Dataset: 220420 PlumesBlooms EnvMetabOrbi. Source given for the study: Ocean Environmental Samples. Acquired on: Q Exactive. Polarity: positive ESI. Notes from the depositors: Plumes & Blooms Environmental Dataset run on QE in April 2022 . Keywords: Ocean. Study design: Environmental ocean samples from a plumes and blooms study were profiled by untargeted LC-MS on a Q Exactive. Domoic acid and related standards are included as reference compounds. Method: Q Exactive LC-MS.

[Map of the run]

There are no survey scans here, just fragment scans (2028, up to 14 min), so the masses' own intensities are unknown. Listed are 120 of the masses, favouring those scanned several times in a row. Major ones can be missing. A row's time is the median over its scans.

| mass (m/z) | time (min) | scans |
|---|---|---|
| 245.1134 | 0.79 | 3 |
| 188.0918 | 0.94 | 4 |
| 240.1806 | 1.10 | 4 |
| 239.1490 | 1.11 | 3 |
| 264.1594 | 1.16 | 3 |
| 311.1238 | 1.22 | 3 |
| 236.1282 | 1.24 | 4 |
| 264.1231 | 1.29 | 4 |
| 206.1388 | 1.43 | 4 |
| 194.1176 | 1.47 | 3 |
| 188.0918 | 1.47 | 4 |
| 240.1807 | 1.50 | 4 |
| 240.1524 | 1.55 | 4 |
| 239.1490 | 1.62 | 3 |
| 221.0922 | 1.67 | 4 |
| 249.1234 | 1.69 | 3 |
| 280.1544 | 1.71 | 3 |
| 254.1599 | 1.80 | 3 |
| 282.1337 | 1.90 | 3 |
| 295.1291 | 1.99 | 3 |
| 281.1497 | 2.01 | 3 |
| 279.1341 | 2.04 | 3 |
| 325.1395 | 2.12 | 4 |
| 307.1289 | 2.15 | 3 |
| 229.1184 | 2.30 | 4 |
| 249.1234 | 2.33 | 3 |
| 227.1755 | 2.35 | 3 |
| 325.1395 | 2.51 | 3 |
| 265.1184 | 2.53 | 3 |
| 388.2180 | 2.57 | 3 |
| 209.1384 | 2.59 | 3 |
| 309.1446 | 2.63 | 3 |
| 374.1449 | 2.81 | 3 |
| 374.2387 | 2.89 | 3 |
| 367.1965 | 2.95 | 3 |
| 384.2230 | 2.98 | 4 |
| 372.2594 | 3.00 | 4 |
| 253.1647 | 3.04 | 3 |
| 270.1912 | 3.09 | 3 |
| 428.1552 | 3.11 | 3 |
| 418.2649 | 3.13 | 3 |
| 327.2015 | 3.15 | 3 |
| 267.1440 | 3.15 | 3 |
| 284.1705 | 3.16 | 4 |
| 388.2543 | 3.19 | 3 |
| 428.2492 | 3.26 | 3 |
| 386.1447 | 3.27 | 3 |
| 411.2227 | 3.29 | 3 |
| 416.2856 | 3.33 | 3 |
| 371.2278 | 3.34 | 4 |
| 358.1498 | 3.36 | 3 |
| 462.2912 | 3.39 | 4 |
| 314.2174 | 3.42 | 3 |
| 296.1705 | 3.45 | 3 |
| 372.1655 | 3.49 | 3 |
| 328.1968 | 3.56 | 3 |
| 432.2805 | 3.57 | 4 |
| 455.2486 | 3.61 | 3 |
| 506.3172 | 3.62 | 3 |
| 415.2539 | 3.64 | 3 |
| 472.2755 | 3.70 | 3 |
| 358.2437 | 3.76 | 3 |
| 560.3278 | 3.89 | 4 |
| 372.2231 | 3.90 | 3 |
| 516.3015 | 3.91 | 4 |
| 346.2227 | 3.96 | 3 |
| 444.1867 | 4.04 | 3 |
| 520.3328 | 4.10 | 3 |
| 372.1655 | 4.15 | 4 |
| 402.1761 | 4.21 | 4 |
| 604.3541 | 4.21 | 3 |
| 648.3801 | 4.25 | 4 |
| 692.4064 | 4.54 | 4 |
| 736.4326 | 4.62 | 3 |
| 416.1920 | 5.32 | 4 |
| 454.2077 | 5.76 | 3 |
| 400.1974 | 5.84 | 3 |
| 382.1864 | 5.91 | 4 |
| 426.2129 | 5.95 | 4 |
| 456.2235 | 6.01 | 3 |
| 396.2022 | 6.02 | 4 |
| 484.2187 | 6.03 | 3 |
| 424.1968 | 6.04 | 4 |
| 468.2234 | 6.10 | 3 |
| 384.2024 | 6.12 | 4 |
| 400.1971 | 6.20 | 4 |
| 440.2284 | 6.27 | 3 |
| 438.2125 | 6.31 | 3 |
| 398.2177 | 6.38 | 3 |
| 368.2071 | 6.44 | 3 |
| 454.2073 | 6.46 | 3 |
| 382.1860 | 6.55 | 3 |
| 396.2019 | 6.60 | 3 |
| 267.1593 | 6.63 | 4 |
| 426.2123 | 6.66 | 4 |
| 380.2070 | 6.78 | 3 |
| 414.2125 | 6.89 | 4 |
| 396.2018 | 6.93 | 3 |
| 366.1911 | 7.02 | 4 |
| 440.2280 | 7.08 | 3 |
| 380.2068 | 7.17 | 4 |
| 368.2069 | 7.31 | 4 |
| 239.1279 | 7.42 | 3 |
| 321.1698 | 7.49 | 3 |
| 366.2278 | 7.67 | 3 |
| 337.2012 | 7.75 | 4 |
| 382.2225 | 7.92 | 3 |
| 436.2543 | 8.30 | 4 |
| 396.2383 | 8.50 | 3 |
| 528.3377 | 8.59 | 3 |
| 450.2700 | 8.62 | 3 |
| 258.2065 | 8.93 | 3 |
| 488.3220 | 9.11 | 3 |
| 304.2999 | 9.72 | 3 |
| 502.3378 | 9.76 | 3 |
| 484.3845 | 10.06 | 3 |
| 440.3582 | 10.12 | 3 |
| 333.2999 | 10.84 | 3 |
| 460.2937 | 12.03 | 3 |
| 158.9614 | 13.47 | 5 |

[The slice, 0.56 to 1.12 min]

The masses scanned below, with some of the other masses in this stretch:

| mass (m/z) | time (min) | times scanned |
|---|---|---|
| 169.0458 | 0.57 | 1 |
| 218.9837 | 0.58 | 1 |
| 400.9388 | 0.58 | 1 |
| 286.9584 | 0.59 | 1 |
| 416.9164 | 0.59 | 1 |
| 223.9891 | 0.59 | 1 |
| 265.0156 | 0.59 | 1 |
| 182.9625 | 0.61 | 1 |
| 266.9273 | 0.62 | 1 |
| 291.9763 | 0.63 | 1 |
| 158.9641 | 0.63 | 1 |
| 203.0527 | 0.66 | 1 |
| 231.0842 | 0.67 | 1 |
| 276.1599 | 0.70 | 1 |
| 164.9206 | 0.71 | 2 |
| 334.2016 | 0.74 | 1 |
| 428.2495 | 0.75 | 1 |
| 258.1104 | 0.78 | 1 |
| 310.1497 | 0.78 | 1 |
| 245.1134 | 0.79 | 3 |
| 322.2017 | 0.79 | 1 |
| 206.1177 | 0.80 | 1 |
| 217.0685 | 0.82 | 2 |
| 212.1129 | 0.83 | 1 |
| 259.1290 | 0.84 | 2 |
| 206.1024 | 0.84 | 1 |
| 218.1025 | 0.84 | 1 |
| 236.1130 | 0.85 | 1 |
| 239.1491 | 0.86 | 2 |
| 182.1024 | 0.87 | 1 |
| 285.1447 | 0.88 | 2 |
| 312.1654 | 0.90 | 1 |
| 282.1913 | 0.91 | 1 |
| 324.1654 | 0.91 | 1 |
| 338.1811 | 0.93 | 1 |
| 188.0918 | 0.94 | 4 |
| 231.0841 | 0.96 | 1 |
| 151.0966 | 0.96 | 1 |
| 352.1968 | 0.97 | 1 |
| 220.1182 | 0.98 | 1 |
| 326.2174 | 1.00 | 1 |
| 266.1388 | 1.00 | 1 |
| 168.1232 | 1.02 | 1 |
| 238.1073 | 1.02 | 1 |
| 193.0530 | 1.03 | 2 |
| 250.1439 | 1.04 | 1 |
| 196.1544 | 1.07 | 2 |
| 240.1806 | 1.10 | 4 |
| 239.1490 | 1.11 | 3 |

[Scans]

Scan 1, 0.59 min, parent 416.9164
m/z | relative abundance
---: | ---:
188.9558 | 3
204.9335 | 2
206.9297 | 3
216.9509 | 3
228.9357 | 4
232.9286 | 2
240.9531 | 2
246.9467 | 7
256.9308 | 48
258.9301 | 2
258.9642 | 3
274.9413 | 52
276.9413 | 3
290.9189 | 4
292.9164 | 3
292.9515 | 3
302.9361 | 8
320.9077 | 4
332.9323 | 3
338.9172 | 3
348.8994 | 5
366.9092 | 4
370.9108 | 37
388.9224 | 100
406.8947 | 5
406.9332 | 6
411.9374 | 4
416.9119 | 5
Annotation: Likely inorganic or metal-containing ion.

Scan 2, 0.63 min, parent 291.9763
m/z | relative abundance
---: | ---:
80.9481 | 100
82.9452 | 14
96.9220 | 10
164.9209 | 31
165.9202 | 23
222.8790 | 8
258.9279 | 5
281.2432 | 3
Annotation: Likely inorganic or metal-containing ion.

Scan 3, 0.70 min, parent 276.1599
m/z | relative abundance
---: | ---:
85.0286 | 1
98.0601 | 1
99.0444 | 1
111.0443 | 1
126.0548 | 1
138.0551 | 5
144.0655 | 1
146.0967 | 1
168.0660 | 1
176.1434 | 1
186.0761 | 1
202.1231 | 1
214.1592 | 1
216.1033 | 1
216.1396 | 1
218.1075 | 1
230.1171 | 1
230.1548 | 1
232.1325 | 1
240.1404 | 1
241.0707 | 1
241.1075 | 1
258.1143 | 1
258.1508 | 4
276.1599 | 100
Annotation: The ion is C16H22NO3+.
Candidates for C16H21NO3 [M+H]+, with the chance of each: O=C1CC2=C(CCCN3CCC4=CCC(O)CC423)CO1 11%; Annotine, CC12CC34C5CCCN3CC=CC4(O)C1CC5OC2=O 7%; Annotinine, CC1CC23C4CCCN2CC2OC2C13C1CC4OC1=O 5%; none of these 77%

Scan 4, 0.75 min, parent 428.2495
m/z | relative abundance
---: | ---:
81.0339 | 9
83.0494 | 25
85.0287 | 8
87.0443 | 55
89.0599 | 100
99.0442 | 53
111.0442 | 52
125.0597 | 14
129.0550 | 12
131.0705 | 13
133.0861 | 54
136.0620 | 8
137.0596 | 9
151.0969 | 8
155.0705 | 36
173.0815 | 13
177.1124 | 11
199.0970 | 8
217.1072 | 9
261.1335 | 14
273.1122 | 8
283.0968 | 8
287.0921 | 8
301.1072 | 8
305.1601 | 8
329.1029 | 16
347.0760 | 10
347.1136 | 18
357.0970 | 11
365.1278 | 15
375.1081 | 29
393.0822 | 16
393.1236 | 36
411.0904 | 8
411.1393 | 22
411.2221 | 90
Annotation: Fragment formulas: 411.2221 C18H35O10+, 133.0861 C6H13O3+, 89.0599 C4H9O2+, 87.0443 C4H7O2+. Ion C18H38NO10+, likely [M+NH4]+ of C18H34O10; structure open.

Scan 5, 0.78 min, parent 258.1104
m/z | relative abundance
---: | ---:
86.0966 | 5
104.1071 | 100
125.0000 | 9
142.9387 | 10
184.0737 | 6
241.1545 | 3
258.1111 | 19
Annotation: Fragment formulas: 184.0737 C5H15NO4P+, 125.0000 C2H6O4P+, 104.1071 C5H14NO+, 86.0966 C5H12N+. The ion is C8H21NO6P+.

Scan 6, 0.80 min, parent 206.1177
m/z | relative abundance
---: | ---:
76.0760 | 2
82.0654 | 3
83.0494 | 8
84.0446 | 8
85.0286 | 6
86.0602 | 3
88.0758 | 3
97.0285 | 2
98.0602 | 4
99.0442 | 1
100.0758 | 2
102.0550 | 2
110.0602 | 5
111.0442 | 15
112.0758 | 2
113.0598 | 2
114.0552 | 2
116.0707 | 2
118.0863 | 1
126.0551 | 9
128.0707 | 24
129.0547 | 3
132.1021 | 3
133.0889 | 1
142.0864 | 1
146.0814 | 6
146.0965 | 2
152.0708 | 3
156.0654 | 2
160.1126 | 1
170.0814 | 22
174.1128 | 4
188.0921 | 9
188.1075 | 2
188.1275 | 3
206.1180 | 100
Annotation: Fragments: 128.0707 C6H10NO2+, 126.0551 C6H8NO2+, 111.0442 C6H7O2+, 84.0446 C4H6NO+. The ion is C12H16NO2+.

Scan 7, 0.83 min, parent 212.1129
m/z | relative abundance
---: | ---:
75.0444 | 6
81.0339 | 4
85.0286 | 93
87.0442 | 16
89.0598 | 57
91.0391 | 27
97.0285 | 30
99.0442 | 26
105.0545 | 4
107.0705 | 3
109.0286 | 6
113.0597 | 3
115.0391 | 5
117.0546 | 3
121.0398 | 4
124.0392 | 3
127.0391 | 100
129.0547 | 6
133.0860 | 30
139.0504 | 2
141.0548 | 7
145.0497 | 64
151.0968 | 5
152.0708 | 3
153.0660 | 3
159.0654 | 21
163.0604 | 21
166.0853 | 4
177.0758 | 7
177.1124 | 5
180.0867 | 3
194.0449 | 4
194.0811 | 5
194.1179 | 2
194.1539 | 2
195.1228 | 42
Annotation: Fragments: 145.0497 C6H9O4+, 127.0391 C6H7O3+, 89.0598 C4H9O2+, 85.0286 C4H5O2+. Ion C7H18NO6+, likely [M+NH4]+ of C7H14O6; structure open.

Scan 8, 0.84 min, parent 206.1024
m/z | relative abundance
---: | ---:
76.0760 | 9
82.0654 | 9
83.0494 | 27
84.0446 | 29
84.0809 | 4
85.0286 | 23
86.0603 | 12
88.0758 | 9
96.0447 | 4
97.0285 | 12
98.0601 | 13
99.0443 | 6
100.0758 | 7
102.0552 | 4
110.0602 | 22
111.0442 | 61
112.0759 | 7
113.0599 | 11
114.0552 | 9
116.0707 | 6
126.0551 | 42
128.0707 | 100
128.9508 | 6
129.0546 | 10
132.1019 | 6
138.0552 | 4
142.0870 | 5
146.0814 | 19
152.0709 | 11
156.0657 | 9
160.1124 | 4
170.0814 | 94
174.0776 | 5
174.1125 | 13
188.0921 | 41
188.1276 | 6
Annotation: Fragments: 170.0814 C8H12NO3+, 128.0707 C6H10NO2+, 126.0551 C6H8NO2+, 111.0442 C6H7O2+. Ion C8H16NO5+, likely [M+H]+ of C8H15NO5; structure open.

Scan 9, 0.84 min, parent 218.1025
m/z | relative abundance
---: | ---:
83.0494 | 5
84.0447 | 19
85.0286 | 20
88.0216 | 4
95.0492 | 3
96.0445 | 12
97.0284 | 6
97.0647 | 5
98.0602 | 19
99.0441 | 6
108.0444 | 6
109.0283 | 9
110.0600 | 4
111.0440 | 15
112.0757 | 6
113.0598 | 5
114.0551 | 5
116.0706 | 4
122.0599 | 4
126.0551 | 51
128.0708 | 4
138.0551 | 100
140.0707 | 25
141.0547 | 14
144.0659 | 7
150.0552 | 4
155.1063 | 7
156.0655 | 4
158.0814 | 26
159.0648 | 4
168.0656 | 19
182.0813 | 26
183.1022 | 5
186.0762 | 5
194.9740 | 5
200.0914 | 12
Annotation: Fragment formulas: 182.0813 C9H12NO3+, 158.0814 C7H12NO3+, 140.0707 C7H10NO2+, 138.0551 C7H8NO2+, 126.0551 C6H8NO2+, 85.0286 C4H5O2+. The ion is C9H16NO5+.

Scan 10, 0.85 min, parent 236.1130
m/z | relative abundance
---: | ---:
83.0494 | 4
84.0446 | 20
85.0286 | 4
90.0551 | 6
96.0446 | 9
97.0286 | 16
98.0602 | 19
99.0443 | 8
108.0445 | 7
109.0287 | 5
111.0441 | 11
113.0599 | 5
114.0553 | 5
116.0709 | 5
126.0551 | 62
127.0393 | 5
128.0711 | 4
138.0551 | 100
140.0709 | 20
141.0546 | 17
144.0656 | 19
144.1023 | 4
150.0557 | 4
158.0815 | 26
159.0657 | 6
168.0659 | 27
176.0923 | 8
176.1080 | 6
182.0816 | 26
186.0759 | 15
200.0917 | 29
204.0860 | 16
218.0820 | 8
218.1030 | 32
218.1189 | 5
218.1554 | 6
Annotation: Losses from the precursor: H2O to 218.1030, CH4O to 204.0860, 2 H2O to 200.0917, 3 H2O to 182.0816. Peaks explained: 218.1030 C9H16NO5+, 200.0917 C9H14NO4+, 182.0816 C9H12NO3+, 168.0659 C8H10NO3+, 138.0551 C7H8NO2+, 126.0551 C6H8NO2+. Likely Methyl 2-acetamido-2-deoxy-glucopyranoside, COC1OC(CO)C(O)C(O)C1NC(C)=O or a close isomer (C9H17NO6, [M+H]+). Class: Organooxygen compounds.

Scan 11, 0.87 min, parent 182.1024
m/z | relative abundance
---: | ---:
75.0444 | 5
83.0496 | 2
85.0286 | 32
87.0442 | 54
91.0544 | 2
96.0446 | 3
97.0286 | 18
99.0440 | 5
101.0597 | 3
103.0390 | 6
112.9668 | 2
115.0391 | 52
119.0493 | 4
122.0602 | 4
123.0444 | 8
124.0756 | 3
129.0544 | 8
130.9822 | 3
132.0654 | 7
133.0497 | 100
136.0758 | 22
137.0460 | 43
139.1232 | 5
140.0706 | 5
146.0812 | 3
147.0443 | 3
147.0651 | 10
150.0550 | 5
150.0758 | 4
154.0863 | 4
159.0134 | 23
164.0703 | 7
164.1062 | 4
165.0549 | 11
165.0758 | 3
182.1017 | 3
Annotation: Fragments: 133.0497 C5H9O4+, 87.0442 C4H7O2+. Ion C6H16NO5+, likely [M+NH4]+ of C6H12O5; structure open.

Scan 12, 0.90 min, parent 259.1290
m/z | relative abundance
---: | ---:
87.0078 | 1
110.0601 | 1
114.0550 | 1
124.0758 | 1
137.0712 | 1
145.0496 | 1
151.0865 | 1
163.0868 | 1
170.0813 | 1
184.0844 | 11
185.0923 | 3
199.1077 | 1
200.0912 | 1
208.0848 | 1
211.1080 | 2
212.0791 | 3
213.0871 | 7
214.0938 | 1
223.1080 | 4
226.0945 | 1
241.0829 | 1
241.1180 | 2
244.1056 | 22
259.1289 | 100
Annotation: Fragments: 223.1080 C11H15N2O3+, 213.0871 C9H13N2O4+. Ion C11H19N2O5+, likely [M+H]+ of C11H18N2O5; structure open.
Candidates for C11H18N2O5 [M+H]+, with the chance of each: aplysiapalythine C, CN=C1CC(O)(CO)CC(NCC(=O)O)=C1OC 29%; COC1=C(NC=C(O)CO)CC(O)(CO)CC1=N (in silico) 6%; none of these 65%

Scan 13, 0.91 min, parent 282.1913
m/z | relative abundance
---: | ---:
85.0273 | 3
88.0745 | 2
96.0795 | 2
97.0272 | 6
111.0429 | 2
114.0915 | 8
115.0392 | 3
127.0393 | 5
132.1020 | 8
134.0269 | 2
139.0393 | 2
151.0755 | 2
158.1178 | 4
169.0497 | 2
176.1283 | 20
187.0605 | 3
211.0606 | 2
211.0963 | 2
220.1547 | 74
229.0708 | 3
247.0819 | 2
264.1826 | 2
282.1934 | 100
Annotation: Small ions: 132.1020 C6H14NO2+. Candidate ion formulas, none certain: C12H28NO6+, score 0.91.

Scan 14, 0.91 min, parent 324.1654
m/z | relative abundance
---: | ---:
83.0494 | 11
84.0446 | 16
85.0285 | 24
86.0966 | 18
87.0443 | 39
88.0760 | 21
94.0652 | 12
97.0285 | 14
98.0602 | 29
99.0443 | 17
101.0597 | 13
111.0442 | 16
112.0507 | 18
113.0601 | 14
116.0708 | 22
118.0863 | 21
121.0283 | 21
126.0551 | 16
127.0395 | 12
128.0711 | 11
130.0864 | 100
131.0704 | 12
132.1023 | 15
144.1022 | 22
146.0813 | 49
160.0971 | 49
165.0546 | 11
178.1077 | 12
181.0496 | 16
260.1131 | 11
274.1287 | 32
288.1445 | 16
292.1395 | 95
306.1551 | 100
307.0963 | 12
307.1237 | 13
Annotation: Fragment formulas: 306.1551 C13H24NO7+, 292.1395 C12H22NO7+, 130.0864 C6H12NO2+. The ion is C13H26NO8+.

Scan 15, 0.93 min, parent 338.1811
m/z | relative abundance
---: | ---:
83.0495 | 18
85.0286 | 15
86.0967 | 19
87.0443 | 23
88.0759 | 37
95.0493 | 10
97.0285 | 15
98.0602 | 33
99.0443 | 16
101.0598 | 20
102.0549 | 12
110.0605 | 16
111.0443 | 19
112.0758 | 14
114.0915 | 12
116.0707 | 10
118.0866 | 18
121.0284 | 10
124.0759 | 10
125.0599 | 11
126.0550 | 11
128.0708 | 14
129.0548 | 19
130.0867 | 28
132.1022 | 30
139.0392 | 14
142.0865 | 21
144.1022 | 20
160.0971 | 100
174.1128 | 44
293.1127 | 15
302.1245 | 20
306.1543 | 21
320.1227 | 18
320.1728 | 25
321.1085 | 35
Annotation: Assigned ions: 174.1128 C8H16NO3+, 160.0971 C7H14NO3+, 98.0602 C5H8NO+, 88.0759 C4H10NO+. The ion is C14H28NO8+.

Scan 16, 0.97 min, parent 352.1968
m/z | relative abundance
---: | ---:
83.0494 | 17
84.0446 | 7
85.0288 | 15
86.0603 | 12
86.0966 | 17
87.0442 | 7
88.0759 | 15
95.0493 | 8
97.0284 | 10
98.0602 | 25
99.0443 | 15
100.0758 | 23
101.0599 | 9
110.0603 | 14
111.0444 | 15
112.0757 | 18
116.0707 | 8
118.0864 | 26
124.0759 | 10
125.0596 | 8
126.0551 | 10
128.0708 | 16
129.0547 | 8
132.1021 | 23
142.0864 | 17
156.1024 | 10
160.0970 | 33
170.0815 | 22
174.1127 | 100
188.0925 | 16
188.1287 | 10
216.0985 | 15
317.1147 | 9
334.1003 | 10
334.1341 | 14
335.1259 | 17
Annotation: Fragment formulas: 174.1127 C8H16NO3+, 160.0970 C7H14NO3+, 132.1021 C6H14NO2+, 118.0864 C5H12NO2+, 100.0758 C5H10NO+, 98.0602 C5H8NO+. Ion C15H30NO8+, likely [M+H]+ of C15H29NO8; structure open. Class: Organooxygen compounds.

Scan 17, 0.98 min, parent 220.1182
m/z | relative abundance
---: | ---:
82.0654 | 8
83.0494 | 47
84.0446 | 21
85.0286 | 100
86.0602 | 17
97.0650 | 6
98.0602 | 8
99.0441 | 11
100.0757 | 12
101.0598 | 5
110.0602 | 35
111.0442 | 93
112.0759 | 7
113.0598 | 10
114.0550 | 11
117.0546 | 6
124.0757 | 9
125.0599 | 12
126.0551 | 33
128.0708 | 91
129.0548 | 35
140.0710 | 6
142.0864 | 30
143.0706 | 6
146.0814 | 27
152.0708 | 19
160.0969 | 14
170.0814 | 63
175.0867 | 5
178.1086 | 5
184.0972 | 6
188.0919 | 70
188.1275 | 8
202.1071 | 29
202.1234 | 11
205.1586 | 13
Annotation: Ion C9H18NO5+, likely [M+H]+ of C9H17NO5; structure open. Class: Organooxygen compounds.

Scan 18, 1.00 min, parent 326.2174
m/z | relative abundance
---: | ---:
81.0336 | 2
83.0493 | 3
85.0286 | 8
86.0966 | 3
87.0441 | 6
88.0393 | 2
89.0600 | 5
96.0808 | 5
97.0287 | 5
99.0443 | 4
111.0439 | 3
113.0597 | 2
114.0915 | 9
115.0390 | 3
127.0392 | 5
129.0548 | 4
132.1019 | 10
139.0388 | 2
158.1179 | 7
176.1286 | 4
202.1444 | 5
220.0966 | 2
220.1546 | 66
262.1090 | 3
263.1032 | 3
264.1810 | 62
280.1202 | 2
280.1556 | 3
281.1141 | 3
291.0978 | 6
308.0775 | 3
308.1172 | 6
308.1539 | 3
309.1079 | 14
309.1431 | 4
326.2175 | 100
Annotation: The ion is C14H32NO7+. Another ion of the same compound would help confirm this.

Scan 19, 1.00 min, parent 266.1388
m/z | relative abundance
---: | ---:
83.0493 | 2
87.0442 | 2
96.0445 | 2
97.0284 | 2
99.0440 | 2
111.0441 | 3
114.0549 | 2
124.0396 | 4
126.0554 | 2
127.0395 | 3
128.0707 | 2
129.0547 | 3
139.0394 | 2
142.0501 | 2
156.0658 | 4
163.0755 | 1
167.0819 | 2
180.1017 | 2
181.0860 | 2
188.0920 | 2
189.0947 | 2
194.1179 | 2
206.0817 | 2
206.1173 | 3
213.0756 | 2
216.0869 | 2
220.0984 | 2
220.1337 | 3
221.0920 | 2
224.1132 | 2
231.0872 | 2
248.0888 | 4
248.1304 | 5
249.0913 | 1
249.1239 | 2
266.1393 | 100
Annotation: Losses from the precursor: CH2O2 to 220.1337, C2H4O2 to 206.1173, C6H6 to 188.0920. The ion is C14H20NO4+.

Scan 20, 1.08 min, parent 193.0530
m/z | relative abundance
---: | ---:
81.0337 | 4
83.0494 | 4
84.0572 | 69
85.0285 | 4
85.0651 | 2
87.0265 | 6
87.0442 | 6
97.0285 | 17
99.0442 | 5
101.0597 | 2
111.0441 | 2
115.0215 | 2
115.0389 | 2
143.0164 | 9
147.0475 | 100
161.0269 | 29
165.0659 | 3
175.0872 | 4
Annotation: Peaks explained: 161.0269 C6H9O3S+, 147.0475 C6H11O2S+. The ion is C7H13O4S+.

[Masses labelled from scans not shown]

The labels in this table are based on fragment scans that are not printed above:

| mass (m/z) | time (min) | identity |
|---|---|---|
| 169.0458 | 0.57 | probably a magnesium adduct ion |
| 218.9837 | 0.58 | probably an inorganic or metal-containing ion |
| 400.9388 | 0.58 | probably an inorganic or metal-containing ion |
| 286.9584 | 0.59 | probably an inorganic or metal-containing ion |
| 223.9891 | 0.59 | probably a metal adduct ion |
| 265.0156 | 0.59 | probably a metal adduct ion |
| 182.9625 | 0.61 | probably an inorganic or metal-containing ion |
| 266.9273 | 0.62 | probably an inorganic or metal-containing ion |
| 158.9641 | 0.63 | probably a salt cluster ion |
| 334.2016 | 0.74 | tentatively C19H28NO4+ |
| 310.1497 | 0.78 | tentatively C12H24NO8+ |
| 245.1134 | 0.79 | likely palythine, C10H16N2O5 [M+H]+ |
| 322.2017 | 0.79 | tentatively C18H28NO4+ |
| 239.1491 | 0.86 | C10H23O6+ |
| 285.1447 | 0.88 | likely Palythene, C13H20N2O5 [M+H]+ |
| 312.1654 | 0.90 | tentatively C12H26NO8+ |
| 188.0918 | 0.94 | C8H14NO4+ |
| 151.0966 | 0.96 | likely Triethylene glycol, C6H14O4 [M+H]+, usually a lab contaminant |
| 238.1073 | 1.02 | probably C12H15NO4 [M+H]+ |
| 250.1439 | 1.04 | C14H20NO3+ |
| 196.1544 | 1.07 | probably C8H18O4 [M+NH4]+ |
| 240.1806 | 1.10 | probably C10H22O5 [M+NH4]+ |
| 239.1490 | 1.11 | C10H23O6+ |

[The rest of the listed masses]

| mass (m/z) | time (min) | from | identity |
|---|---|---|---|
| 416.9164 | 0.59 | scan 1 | probably an inorganic or metal-containing ion |
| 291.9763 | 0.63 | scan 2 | probably an inorganic or metal-containing ion |
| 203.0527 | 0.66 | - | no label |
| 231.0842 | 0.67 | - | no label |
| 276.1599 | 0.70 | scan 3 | C16H22NO3+ |
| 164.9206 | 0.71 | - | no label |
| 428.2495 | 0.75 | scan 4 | probably C18H34O10 [M+NH4]+ |
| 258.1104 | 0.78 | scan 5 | C8H21NO6P+ |
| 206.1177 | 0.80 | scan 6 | C12H16NO2+ |
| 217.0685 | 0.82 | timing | probably [M+Na]+ of the molecule that gives 212.1129 (C7H14O6) |
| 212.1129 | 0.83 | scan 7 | probably C7H14O6 [M+NH4]+ |
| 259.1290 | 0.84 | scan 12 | probably C11H18N2O5 [M+H]+ |
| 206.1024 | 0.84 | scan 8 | probably C8H15NO5 [M+H]+ |
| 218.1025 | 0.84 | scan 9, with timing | probably [M+H-H2O]+ of the molecule that gives 236.1130 (likely Methyl 2-acetamido-2-deoxy-glucopyranoside or an isomer) |
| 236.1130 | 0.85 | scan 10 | likely Methyl 2-acetamido-2-deoxy-glucopyranoside or an isomer, C9H17NO6 [M+H]+ |
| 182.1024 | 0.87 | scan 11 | probably C6H12O5 [M+NH4]+ |
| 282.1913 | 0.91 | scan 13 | no label |
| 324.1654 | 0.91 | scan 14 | C13H26NO8+ |
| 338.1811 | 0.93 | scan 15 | C14H28NO8+ |
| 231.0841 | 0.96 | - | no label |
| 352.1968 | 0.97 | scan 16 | probably C15H29NO8 [M+H]+ |
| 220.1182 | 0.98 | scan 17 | probably C9H17NO5 [M+H]+ |
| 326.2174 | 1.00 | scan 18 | probably C14H32NO7+ |
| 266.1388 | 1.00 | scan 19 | C14H20NO4+ |
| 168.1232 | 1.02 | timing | probably [M+NH4]+ of the molecule that gives 151.0966 (likely Triethylene glycol), usually a lab contaminant |
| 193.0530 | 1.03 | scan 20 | C7H13O4S+ |

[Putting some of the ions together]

- At 0.83 min, 2 masses probably come from one molecule, C7H14O6: 212.1129 [M+NH4]+ and 217.0685 [M+Na]+.
- At 0.85 min, 2 masses probably come from one molecule, likely Methyl 2-acetamido-2-deoxy-glucopyranoside or an isomer (C9H17NO6): 236.1130 [M+H]+ and 218.1025 [M+H-H2O]+.
- At 0.96 min, 2 masses probably come from one molecule, likely Triethylene glycol (C6H14O4), usually a lab contaminant: 151.0966 [M+H]+ and 168.1232 [M+NH4]+.